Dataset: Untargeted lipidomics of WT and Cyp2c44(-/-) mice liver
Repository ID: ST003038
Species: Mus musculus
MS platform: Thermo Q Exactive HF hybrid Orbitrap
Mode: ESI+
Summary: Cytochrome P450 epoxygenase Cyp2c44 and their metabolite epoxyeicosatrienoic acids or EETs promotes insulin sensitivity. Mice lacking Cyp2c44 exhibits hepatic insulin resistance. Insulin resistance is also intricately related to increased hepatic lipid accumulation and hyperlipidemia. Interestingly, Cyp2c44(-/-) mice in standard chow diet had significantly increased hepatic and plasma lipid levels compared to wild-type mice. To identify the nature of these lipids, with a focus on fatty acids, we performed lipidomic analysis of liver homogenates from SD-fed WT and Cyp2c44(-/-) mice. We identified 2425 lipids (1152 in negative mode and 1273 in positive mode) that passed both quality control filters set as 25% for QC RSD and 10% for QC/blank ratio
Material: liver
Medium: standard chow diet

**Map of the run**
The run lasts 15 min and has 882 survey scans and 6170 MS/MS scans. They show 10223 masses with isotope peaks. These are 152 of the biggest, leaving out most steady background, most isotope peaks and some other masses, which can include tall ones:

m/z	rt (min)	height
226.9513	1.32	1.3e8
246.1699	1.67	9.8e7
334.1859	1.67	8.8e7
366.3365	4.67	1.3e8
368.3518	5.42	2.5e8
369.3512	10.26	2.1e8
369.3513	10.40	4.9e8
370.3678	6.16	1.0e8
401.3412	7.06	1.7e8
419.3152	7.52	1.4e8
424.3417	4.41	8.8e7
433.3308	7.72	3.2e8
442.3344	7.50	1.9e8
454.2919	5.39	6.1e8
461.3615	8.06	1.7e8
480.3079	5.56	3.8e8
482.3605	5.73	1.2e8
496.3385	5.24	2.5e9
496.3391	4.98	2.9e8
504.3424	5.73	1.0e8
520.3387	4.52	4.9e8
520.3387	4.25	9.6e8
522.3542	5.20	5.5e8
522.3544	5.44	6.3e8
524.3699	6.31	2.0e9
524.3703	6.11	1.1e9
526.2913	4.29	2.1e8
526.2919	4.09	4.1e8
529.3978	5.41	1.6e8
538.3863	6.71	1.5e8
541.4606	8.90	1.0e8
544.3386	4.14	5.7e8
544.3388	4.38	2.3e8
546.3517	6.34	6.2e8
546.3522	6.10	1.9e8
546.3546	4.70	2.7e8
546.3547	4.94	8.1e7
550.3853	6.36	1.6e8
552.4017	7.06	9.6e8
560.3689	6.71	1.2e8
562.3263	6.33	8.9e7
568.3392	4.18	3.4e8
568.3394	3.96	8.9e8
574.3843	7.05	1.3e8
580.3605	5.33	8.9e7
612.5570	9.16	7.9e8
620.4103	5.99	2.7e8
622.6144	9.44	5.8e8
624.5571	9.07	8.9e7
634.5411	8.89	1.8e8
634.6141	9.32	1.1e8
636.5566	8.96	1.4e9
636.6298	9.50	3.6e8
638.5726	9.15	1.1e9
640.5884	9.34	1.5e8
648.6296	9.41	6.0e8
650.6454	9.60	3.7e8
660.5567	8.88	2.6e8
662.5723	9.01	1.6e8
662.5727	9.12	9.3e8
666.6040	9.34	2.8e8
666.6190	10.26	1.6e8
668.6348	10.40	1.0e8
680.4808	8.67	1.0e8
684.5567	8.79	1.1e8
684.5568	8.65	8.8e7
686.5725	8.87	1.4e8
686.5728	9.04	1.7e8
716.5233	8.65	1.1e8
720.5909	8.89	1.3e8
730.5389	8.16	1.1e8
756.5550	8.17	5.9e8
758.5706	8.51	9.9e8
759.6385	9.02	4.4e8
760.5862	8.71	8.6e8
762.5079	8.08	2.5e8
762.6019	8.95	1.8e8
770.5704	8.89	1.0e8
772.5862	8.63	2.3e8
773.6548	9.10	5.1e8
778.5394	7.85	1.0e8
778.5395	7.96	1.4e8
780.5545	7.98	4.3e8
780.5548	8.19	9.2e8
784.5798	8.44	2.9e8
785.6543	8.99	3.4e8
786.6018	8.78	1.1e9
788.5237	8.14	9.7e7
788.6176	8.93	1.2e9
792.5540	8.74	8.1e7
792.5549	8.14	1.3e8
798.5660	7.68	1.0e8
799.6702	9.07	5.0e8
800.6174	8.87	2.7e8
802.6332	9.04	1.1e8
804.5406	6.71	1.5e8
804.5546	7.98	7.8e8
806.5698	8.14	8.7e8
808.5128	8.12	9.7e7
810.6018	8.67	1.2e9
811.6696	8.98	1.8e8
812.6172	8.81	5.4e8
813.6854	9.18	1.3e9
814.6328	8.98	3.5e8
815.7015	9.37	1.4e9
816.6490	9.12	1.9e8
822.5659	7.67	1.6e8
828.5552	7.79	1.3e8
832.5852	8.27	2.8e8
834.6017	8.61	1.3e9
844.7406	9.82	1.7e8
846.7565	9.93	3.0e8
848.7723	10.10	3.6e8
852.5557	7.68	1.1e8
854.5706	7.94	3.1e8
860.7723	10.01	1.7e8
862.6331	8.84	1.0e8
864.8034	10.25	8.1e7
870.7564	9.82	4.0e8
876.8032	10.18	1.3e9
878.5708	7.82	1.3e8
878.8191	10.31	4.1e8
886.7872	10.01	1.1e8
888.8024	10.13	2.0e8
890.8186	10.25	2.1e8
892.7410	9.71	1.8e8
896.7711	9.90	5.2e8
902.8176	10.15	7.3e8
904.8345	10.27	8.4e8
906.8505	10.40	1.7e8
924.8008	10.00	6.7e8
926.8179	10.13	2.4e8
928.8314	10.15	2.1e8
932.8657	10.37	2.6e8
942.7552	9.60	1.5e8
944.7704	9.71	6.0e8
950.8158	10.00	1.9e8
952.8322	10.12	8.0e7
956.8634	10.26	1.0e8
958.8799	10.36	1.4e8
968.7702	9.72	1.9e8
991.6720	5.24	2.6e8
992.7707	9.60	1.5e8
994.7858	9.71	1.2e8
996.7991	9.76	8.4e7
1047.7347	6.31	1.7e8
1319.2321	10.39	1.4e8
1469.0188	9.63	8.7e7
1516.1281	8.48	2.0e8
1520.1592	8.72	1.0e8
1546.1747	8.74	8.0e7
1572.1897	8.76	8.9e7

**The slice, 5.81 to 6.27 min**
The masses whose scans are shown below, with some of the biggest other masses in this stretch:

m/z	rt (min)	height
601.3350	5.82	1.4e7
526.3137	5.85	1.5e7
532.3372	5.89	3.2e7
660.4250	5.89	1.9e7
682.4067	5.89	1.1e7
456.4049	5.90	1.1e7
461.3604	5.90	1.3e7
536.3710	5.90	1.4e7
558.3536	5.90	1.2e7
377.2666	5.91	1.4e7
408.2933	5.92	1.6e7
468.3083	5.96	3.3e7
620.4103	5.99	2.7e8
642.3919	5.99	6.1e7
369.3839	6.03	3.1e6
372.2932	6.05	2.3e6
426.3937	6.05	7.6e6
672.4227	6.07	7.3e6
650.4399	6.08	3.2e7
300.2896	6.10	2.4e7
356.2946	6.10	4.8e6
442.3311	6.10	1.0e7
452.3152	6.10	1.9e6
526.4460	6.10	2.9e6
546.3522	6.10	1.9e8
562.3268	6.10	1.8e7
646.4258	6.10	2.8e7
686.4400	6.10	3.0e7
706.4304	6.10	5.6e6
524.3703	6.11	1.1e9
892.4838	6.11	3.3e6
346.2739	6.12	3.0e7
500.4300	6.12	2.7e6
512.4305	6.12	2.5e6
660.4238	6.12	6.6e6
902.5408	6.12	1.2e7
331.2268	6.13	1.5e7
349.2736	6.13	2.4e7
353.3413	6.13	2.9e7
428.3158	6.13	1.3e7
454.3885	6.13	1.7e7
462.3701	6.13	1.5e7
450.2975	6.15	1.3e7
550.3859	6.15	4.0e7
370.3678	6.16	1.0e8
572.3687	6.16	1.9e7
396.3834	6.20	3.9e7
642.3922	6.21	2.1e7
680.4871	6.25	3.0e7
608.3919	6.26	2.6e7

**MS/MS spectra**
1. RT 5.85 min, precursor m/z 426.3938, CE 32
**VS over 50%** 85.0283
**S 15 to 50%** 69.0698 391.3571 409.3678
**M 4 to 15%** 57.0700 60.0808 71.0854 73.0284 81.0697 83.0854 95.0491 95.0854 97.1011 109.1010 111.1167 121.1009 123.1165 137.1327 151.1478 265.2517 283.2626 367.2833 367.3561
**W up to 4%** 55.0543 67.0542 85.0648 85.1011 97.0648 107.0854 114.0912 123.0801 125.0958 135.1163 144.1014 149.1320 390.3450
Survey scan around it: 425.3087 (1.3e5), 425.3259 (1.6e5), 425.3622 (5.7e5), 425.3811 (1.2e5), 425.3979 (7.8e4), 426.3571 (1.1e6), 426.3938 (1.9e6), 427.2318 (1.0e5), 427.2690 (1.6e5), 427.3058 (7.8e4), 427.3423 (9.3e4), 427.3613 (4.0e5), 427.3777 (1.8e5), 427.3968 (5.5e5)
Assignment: Composition C26H52NO3+; not identified further. Confidence 1.00.
Assigned peaks: 57.0700 C4H9+ | 69.0698 C5H9+ | 71.0854 C5H11+ | 73.0284 C3H5O2+ | 81.0697 C6H9+ | 83.0854 C6H11+ | 85.0283 C4H5O2+ | 95.0491 C6H7O+ | 95.0854 C7H11+ | 97.1011 C7H13+ | 109.1010 C8H13+ | 111.1167 C8H15+ | 137.1327 C10H17+ | 151.1478 C11H19+ | 265.2517 C18H33O+ | 283.2626 C18H35O2+ | 367.3561 C24H47O2+ loss of C2H5NO | 391.3571 C26H47O2+ loss of H2O + NH3 | 409.3678 C26H49O3+ loss of NH3

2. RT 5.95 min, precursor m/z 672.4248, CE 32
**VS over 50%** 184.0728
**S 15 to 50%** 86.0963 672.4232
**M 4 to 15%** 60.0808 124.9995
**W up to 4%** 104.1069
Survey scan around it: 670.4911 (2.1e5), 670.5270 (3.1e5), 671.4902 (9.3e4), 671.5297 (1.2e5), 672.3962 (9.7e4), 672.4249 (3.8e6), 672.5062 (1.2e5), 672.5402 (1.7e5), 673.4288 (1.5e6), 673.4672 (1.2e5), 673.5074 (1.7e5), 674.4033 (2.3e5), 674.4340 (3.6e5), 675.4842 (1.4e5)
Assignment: Composition C35H63NO9P+; not identified further. Confidence 0.96. Class: Glycerophospholipids.
Assigned peaks: 60.0808 C3H10N+ | 86.0963 C5H12N+ | 124.9995 C2H6O4P+ | 184.0728 C5H15NO4P+ | 672.4232 C35H63NO9P+ precursor

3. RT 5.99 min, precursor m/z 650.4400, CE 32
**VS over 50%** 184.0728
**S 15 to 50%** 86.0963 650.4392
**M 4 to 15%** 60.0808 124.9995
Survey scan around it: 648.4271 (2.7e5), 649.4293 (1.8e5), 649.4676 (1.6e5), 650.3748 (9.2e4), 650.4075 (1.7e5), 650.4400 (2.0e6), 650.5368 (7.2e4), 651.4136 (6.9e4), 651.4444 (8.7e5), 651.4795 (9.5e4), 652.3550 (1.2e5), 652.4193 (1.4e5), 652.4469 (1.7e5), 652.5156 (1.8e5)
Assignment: Likely the lipid PC 25:1;O (C33H65NO9P, [M]+). Confidence 0.70.
Assigned peaks: 60.0808 C3H10N+ | 86.0963 C5H12N+ | 124.9995 C2H6O4P+ | 184.0728 C5H15NO4P+ | 650.4392 C33H65NO9P+ precursor

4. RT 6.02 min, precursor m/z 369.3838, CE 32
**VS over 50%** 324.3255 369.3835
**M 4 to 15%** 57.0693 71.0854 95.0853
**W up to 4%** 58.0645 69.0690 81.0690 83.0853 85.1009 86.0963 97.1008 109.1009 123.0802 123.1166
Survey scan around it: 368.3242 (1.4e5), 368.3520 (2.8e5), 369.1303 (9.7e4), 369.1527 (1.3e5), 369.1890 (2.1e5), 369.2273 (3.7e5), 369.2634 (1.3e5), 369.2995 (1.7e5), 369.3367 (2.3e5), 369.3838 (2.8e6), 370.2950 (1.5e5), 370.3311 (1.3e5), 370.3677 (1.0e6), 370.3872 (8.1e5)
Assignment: [M+H]+ of C23H48N2O; probably Stearamidopropyl dimethylamine, CCCCCCCCCCCCCCCCCC(=O)NCCCN(C)C or a near isomer. Confidence 0.72. Class: Fatty Acyls.
Assigned peaks: 57.0693 C4H9+ | 71.0854 C5H11+ | 85.1009 C6H13+ | 95.0853 C7H11+ | 109.1009 C8H13+ | 324.3255 C21H42NO+ loss of C2H7N | 369.3835 C23H49N2O+ precursor

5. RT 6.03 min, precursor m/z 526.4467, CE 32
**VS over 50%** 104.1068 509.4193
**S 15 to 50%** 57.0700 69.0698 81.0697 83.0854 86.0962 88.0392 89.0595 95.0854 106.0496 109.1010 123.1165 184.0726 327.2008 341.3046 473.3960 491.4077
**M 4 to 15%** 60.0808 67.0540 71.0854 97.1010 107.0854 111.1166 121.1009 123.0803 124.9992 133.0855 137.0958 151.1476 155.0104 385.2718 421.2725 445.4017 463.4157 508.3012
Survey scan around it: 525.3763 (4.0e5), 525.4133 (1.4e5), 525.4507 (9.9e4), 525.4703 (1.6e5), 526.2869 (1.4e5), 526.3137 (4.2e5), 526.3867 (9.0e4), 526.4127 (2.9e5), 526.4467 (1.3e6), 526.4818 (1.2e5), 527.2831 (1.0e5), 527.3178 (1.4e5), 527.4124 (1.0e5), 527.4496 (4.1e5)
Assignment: Tentative composition C31H60NO5+. Confidence 0.68.
Assigned peaks: 57.0700 C4H9+ | 67.0540 C5H7+ | 69.0698 C5H9+ | 71.0854 C5H11+ | 81.0697 C6H9+ | 83.0854 C6H11+ | 95.0854 C7H11+ | 97.1010 C7H13+ | 107.0854 C8H11+ | 109.1010 C8H13+ | 111.1166 C8H15+ | 137.0958 C9H13O+ | 151.1476 C11H19+ | 341.3046 C21H41O3+ | 445.4017 C30H53O2+ | 463.4157 C30H55O3+ loss of CH5NO2 | 473.3960 C31H53O3+ loss of 2 H2O + NH3 | 491.4077 C31H55O4+ loss of H2O + NH3 | 509.4193 C31H57O5+ loss of NH3

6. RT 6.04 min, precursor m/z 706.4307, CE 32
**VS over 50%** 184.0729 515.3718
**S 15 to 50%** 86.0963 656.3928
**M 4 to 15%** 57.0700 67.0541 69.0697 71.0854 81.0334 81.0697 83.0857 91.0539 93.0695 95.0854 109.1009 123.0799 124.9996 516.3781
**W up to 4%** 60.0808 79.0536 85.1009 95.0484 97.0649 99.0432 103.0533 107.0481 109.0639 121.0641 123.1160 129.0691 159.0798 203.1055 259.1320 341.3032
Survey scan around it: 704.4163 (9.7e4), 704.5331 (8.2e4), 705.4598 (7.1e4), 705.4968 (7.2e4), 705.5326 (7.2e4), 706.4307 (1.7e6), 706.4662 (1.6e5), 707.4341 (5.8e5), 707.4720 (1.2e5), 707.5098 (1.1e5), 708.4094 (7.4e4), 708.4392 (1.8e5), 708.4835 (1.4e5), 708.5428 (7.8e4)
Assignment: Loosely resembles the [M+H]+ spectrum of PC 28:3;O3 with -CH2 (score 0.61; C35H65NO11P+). Ranked ion formulas (unconfirmed): C35H65NO11P+, score 0.26. Low-mass fragments fit 109.1009 C8H13+, 95.0854 C7H11+, 93.0695 C7H9+, 86.0963 C5H12N+, 81.0697 C6H9+, 71.0854 C5H11+, 57.0700 C4H9+.

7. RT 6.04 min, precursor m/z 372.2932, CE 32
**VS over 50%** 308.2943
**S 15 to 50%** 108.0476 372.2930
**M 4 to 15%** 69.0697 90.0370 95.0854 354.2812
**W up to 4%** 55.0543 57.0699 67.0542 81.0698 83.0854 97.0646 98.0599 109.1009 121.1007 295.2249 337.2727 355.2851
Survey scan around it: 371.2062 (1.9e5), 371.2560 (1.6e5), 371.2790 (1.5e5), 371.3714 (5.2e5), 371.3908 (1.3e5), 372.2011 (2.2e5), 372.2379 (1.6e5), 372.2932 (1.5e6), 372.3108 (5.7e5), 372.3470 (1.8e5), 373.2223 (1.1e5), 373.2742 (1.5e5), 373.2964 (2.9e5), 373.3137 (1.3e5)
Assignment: Tentative composition C21H42NO2S+. The call may need more than this one scan. Confidence 0.65.
Candidates for C21H41NO2S [M+H]+, with the chance of each: CCCCCCCCCCCCCCCCCC1NC(C(=O)O)CS1 (in silico) (0.12) | something else (0.88)
Assigned peaks: 69.0697 C5H9+ | 90.0370 C3H8NS+ | 95.0854 C7H11+ | 108.0476 C3H10NOS+ | 308.2943 C20H38NO+ loss of CH4OS | 354.2812 C21H40NOS+ loss of H2O | 372.2930 C21H42NO2S+ precursor

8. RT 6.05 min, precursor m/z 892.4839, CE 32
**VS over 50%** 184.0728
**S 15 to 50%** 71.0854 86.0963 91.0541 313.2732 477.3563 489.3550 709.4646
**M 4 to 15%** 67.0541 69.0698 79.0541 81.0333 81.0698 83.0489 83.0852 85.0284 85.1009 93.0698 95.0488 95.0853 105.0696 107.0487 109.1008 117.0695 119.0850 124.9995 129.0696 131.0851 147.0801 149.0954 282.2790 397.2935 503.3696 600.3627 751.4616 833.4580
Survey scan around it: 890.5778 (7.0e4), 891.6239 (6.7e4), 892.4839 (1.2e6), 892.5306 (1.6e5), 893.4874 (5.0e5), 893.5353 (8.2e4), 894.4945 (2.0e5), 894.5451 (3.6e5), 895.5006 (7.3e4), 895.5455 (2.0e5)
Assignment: Losses from the precursor: C2H8NO4P to 751.4616. Low-mass fragments fit 131.0851 C10H11+, 129.0696 C10H9+, 119.0850 C9H11+, 117.0695 C9H9+, 109.1008 C8H13+, 105.0696 C8H9+, 95.0853 C7H11+, 93.0698 C7H9+, 91.0541 C7H7+, 86.0963 C5H12N+, 85.1009 C6H13+, 85.0284 C4H5O2+, 83.0852 C6H11+, 81.0698 C6H9+, 79.0541 C6H7+, 71.0854 C5H11+, 69.0698 C5H9+, 67.0541 C5H7+. Commonly read as 91.0541 (benzyl or tropylium), though other structures fit.

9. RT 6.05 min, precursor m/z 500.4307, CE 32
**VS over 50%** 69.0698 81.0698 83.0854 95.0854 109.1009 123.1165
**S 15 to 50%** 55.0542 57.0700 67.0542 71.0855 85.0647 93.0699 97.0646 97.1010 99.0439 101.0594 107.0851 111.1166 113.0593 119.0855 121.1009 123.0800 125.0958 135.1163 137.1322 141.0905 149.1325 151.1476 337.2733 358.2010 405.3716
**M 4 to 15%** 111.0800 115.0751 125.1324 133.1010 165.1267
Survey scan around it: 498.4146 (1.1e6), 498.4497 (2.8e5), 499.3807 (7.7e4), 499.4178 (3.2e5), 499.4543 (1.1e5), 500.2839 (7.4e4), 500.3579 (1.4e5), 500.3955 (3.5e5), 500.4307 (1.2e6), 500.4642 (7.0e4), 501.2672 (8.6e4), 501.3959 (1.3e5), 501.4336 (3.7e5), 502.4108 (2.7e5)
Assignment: Ranked ion formulas (unconfirmed): C29H58NO5+, score 0.77. If C29H58NO5+: peaks explained: 405.3716 C27H49O2+, 165.1267 C11H17O+, 151.1476 C11H19+, 149.1325 C11H17+, 141.0905 C8H13O2+, 137.1322 C10H17+, 135.1163 C10H15+, 133.1010 C10H13+, 125.1324 C9H17+, 125.0958 C8H13O+, 119.0855 C9H11+, 115.0751 C6H11O2+, 113.0593 C6H9O2+, 111.1166 C8H15+, 111.0800 C7H11O+, 109.1009 C8H13+, 107.0851 C8H11+, 101.0594 C5H9O2+, 99.0439 C5H7O2+, 97.1010 C7H13+, 97.0646 C6H9O+, 95.0854 C7H11+, 93.0699 C7H9+, 85.0647 C5H9O+, 83.0854 C6H11+, 81.0698 C6H9+, 71.0855 C5H11+, 69.0698 C5H9+, 67.0542 C5H7+, 57.0700 C4H9+, 55.0542 C4H7+.

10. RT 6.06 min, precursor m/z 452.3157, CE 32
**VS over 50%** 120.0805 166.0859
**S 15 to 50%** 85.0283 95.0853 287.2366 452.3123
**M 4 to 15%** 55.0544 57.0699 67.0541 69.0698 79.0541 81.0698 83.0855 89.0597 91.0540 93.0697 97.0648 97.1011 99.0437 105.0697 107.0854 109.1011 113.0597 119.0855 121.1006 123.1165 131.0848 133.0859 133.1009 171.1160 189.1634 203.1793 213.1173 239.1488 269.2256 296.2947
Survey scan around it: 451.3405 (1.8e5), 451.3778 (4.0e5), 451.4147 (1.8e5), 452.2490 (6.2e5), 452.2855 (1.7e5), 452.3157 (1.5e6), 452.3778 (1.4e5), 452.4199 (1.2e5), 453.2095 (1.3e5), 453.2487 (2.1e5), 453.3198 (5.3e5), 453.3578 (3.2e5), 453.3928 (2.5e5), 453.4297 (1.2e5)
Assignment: Ion C29H42NO3+, likely [M+H]+ of C29H41NO3; structure open. Confidence 0.95. Class: Carboxylic acids and derivatives.
Assigned peaks: 55.0544 C4H7+ | 57.0699 C4H9+ | 67.0541 C5H7+ | 69.0698 C5H9+ | 79.0541 C6H7+ | 81.0698 C6H9+ | 83.0855 C6H11+ | 85.0283 C4H5O2+ | 91.0540 C7H7+ | 93.0697 C7H9+ | 95.0853 C7H11+ | 97.0648 C6H9O+ | 97.1011 C7H13+ | 99.0437 C5H7O2+ | 105.0697 C8H9+ | 107.0854 C8H11+ | 109.1011 C8H13+ | 113.0597 C6H9O2+ | 119.0855 C9H11+ | 120.0805 C8H10N+ | 131.0848 C10H11+ | 133.1009 C10H13+ | 166.0859 C9H12NO2+ | 171.1160 C13H15+ | 189.1634 C14H21+ | 203.1793 C15H23+ | 269.2256 C20H29+ | 287.2366 C20H31O+ | 452.3123 C29H42NO3+ precursor

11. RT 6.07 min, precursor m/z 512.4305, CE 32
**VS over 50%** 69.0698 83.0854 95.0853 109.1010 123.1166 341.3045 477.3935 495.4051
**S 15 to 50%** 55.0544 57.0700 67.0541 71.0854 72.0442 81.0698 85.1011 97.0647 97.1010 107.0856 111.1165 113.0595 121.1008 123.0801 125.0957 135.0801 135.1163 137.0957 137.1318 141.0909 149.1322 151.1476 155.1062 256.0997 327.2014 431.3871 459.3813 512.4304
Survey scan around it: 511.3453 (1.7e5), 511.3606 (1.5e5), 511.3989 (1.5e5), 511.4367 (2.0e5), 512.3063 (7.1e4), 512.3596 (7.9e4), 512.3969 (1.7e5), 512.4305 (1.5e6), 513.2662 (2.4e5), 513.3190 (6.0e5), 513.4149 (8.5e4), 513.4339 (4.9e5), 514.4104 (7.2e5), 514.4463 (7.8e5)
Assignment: Composition C30H58NO5+; not identified further. Confidence 0.93.
Assigned peaks: 55.0544 C4H7+ | 57.0700 C4H9+ | 67.0541 C5H7+ | 69.0698 C5H9+ | 71.0854 C5H11+ | 81.0698 C6H9+ | 83.0854 C6H11+ | 85.1011 C6H13+ | 95.0853 C7H11+ | 97.0647 C6H9O+ | 97.1010 C7H13+ | 107.0856 C8H11+ | 109.1010 C8H13+ | 111.1165 C8H15+ | 113.0595 C6H9O2+ | 125.0957 C8H13O+ | 135.0801 C9H11O+ | 135.1163 C10H15+ | 137.0957 C9H13O+ | 137.1318 C10H17+ | 141.0909 C8H13O2+ | 149.1322 C11H17+ | 151.1476 C11H19+ | 155.1062 C9H15O2+ | 341.3045 C21H41O3+ | 431.3871 C29H51O2+ | 459.3813 C30H51O3+ loss of 2 H2O + NH3 | 477.3935 C30H53O4+ loss of H2O + NH3 | 495.4051 C30H55O5+ loss of NH3 | 512.4304 C30H58NO5+ precursor

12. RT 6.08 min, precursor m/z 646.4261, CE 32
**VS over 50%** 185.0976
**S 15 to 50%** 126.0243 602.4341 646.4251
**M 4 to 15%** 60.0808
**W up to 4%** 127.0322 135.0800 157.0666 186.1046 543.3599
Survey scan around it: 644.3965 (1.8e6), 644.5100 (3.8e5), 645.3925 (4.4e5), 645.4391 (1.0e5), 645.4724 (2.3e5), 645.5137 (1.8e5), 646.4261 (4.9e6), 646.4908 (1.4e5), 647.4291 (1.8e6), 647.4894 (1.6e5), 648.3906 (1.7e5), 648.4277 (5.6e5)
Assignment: Losses from the precursor: CO2 to 602.4341. Low-mass fragments fit 60.0808 C3H10N+.

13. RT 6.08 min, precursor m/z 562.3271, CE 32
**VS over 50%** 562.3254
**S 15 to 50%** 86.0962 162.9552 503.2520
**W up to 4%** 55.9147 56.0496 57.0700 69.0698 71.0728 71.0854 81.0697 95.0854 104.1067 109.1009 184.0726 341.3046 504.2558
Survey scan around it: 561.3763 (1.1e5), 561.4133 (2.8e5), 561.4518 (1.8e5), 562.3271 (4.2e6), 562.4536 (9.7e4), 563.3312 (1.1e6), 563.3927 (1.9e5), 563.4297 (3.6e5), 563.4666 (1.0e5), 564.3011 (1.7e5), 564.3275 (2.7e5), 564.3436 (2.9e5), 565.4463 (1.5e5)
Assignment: Likely the lipid LPC 18:0 (C26H54NO7P, [M+K]+). Confidence 0.78.
Assigned peaks: 57.0700 C4H9+ | 71.0854 C5H11+ | 86.0962 C5H12N+ | 104.1067 C5H14NO+ | 162.9552 C2H5KO4P+ | 341.3046 C21H41O3+ | 503.2520 C23H45KO7P+ loss of C3H9N | 562.3254 C26H54KNO7P+ precursor

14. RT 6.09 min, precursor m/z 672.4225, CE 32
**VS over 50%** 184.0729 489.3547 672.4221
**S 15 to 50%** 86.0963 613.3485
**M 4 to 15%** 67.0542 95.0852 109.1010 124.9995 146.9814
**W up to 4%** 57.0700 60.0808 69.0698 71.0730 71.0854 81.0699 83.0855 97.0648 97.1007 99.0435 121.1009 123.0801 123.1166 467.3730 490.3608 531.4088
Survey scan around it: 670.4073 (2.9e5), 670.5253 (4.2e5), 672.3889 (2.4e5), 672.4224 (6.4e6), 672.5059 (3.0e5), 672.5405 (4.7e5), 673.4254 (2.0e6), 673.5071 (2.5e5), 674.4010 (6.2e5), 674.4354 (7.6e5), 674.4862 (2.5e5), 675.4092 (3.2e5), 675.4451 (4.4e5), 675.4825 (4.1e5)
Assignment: Tentative composition C33H64NNaO9P+. Confidence 0.63.
Assigned peaks: 60.0808 C3H10N+ | 67.0542 C5H7+ | 69.0698 C5H9+ | 81.0699 C6H9+ | 86.0963 C5H12N+ | 95.0852 C7H11+ | 109.1010 C8H13+ | 146.9814 C2H5NaO4P+ | 613.3485 C30H55NaO9P+ loss of C3H9N | 672.4221 C33H64NNaO9P+ precursor

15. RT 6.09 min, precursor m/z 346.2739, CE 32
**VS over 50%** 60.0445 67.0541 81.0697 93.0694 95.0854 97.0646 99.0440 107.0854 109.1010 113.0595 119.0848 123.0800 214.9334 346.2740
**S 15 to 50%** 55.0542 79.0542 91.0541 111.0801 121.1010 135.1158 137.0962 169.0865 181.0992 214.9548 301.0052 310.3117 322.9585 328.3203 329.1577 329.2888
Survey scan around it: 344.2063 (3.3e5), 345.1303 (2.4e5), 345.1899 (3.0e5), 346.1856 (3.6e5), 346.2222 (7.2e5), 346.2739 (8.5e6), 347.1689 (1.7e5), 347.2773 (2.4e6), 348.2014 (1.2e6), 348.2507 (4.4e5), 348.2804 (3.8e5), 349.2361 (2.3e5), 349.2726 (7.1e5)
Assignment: Composition C22H36NO2+; not identified further. Confidence 0.93.
Assigned peaks: 55.0542 C4H7+ | 60.0445 C2H6NO+ | 67.0541 C5H7+ | 79.0542 C6H7+ | 81.0697 C6H9+ | 91.0541 C7H7+ | 93.0694 C7H9+ | 95.0854 C7H11+ | 97.0646 C6H9O+ | 99.0440 C5H7O2+ | 107.0854 C8H11+ | 109.1010 C8H13+ | 111.0801 C7H11O+ | 113.0595 C6H9O2+ | 119.0848 C9H11+ | 135.1158 C10H15+ | 137.0962 C9H13O+ | 346.2740 C22H36NO2+ precursor

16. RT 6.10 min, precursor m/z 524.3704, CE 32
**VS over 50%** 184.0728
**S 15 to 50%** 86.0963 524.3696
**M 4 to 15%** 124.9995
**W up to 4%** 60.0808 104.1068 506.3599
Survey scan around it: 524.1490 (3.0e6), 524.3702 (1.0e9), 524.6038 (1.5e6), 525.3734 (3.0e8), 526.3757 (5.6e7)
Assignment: Elutes with scan 13, and the two masses fit one molecule, C26H54NO7P, as [M+K]+ there and [M+H]+ here. Lipid: LPC 18:0 (C26H54NO7P, [M+H]+).
Assigned peaks: 86.0963 C5H12N+ | 124.9995 C2H6O4P+ | 184.0728 C5H15NO4P+ | 524.3696 C26H55NO7P+ precursor

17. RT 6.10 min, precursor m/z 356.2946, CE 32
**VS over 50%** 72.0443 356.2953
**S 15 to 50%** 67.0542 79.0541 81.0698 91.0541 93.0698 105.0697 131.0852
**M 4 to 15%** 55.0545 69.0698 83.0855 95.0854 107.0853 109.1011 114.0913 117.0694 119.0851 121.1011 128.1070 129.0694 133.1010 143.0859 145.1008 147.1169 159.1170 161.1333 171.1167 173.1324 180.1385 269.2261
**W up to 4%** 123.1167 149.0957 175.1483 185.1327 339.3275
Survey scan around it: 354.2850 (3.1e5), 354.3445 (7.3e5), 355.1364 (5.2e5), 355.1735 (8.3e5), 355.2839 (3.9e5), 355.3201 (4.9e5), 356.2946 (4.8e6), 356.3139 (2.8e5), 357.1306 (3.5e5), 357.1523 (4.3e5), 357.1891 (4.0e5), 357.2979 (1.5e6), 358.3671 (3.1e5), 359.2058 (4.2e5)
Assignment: A weak lead: FA 22:6 amide of dimethylamine, C24H37NO, [M+H]+. Confidence 0.57.
Assigned peaks: 55.0545 C4H7+ | 67.0542 C5H7+ | 69.0698 C5H9+ | 72.0443 C3H6NO+ | 79.0541 C6H7+ | 81.0698 C6H9+ | 83.0855 C6H11+ | 91.0541 C7H7+ | 93.0698 C7H9+ | 95.0854 C7H11+ | 105.0697 C8H9+ | 107.0853 C8H11+ | 109.1011 C8H13+ | 114.0913 C6H12NO+ | 117.0694 C9H9+ | 119.0851 C9H11+ | 128.1070 C7H14NO+ | 129.0694 C10H9+ | 131.0852 C10H11+ | 133.1010 C10H13+ | 143.0859 C11H11+ | 145.1008 C11H13+ | 147.1169 C11H15+ | 149.0957 C10H13O+ | 159.1170 C12H15+ | 161.1333 C12H17+ | 171.1167 C13H15+ | 173.1324 C13H17+ | 175.1483 C13H19+ | 180.1385 C11H18NO+ | 185.1327 C14H17+ | 269.2261 C20H29+ loss of C4H9NO | 356.2953 C24H38NO+ precursor

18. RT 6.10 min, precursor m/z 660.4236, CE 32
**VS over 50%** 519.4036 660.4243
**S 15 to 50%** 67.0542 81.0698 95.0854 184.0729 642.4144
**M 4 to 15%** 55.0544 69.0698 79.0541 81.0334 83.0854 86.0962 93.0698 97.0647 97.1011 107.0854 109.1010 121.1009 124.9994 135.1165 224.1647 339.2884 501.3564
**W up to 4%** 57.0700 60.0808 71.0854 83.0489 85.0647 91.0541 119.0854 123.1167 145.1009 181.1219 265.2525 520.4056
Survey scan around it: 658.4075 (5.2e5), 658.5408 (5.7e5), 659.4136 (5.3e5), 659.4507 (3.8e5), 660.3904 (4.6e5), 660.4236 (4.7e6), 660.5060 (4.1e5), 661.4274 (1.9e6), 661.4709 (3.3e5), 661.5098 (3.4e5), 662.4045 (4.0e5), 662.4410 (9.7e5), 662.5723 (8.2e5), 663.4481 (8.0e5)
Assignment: Tentative composition C34H63NO9P+. Confidence 0.67.
Assigned peaks: 55.0544 C4H7+ | 67.0542 C5H7+ | 69.0698 C5H9+ | 79.0541 C6H7+ | 81.0334 C5H5O+ | 81.0698 C6H9+ | 83.0854 C6H11+ | 86.0962 C5H12N+ | 93.0698 C7H9+ | 95.0854 C7H11+ | 97.0647 C6H9O+ | 97.1011 C7H13+ | 107.0854 C8H11+ | 109.1010 C8H13+ | 124.9994 C2H6O4P+ | 135.1165 C10H15+ | 184.0729 C5H15NO4P+ | 224.1647 C13H22NO2+ | 339.2884 C21H39O3+ | 519.4036 C32H55O5+ | 642.4144 C34H61NO8P+ loss of H2O | 660.4243 C34H63NO9P+ precursor

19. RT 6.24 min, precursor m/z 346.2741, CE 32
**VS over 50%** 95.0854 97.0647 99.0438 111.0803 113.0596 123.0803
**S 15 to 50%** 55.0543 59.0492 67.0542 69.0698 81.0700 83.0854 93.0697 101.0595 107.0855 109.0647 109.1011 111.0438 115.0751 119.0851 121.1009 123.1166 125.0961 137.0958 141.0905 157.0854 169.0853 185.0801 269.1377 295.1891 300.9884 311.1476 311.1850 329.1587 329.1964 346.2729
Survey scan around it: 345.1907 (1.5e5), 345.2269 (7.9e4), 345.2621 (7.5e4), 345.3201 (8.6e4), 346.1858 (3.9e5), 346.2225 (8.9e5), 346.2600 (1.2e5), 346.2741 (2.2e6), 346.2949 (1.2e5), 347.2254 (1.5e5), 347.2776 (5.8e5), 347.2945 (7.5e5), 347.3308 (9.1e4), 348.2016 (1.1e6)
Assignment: Composition C22H36NO2+; not identified further. A better scan would help confirm this. Confidence 0.95.
Assigned peaks: 55.0543 C4H7+ | 59.0492 C3H7O+ | 67.0542 C5H7+ | 69.0698 C5H9+ | 81.0700 C6H9+ | 83.0854 C6H11+ | 93.0697 C7H9+ | 95.0854 C7H11+ | 97.0647 C6H9O+ | 99.0438 C5H7O2+ | 101.0595 C5H9O2+ | 107.0855 C8H11+ | 109.0647 C7H9O+ | 109.1011 C8H13+ | 111.0438 C6H7O2+ | 111.0803 C7H11O+ | 113.0596 C6H9O2+ | 115.0751 C6H11O2+ | 119.0851 C9H11+ | 125.0961 C8H13O+ | 137.0958 C9H13O+ | 141.0905 C8H13O2+ | 346.2729 C22H36NO2+ precursor

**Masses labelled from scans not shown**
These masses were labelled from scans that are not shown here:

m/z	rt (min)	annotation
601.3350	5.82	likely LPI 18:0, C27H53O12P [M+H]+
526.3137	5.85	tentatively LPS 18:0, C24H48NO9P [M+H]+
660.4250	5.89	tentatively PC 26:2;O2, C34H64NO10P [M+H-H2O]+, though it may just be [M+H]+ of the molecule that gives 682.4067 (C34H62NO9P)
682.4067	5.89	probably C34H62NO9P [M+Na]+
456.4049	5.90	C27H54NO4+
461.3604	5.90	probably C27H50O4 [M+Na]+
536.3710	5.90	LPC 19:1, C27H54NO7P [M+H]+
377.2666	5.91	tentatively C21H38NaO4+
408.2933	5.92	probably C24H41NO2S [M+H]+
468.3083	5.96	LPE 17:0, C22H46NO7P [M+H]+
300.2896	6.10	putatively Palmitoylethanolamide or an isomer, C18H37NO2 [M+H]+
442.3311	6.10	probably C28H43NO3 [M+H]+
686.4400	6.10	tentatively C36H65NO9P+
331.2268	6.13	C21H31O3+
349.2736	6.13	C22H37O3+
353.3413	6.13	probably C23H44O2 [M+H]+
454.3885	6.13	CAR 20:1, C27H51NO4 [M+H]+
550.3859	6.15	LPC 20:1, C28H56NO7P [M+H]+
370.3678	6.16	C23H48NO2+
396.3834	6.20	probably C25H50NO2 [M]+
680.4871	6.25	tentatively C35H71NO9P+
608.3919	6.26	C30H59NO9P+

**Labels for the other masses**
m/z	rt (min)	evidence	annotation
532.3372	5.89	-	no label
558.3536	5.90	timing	probably [M+Na]+ of the molecule that gives 536.3710 (LPC 19:1)
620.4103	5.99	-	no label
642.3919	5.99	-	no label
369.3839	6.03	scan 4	likely Stearamidopropyl dimethylamine or an isomer, C23H48N2O [M+H]+, usually a lab contaminant
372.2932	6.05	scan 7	tentatively C21H42NO2S+
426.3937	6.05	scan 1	C26H52NO3+
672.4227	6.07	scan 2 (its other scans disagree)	C35H63NO9P+
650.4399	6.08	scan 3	likely PC 25:1;O, C33H65NO9P [M]+
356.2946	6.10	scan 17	tentatively FA 22:6 amide of dimethylamine, C24H37NO [M+H]+
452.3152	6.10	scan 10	probably C29H41NO3 [M+H]+
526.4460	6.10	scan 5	tentatively C31H60NO5+
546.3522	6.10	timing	probably [M+Na]+ of the molecule that gives 524.3703 (LPC 18:0)
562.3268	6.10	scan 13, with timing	probably [M+K]+ of the molecule that gives 524.3703 (LPC 18:0)
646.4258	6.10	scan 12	no label
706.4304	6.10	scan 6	no label
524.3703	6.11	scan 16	LPC 18:0, C26H54NO7P [M+H]+
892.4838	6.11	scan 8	no label
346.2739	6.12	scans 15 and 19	C22H36NO2+
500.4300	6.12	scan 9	no label
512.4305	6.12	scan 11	C30H58NO5+
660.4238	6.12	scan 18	tentatively C34H63NO9P+
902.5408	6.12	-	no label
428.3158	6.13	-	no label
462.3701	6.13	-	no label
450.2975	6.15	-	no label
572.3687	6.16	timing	probably [M+Na]+ of the molecule that gives 550.3859 (LPC 20:1)
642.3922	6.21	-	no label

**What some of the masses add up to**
- At 5.90 min, 2 masses probably come from one molecule, LPC 19:1 (C27H54NO7P): 536.3710 [M+H]+ and 558.3536 [M+Na]+.
- At 6.11 min, 3 masses probably come from one molecule, LPC 18:0 (C26H54NO7P): 524.3703 [M+H]+, 546.3522 [M+Na]+ and 562.3268 [M+K]+.
- At 6.15 min, 2 masses probably come from one molecule, LPC 20:1 (C28H56NO7P): 550.3859 [M+H]+ and 572.3687 [M+Na]+.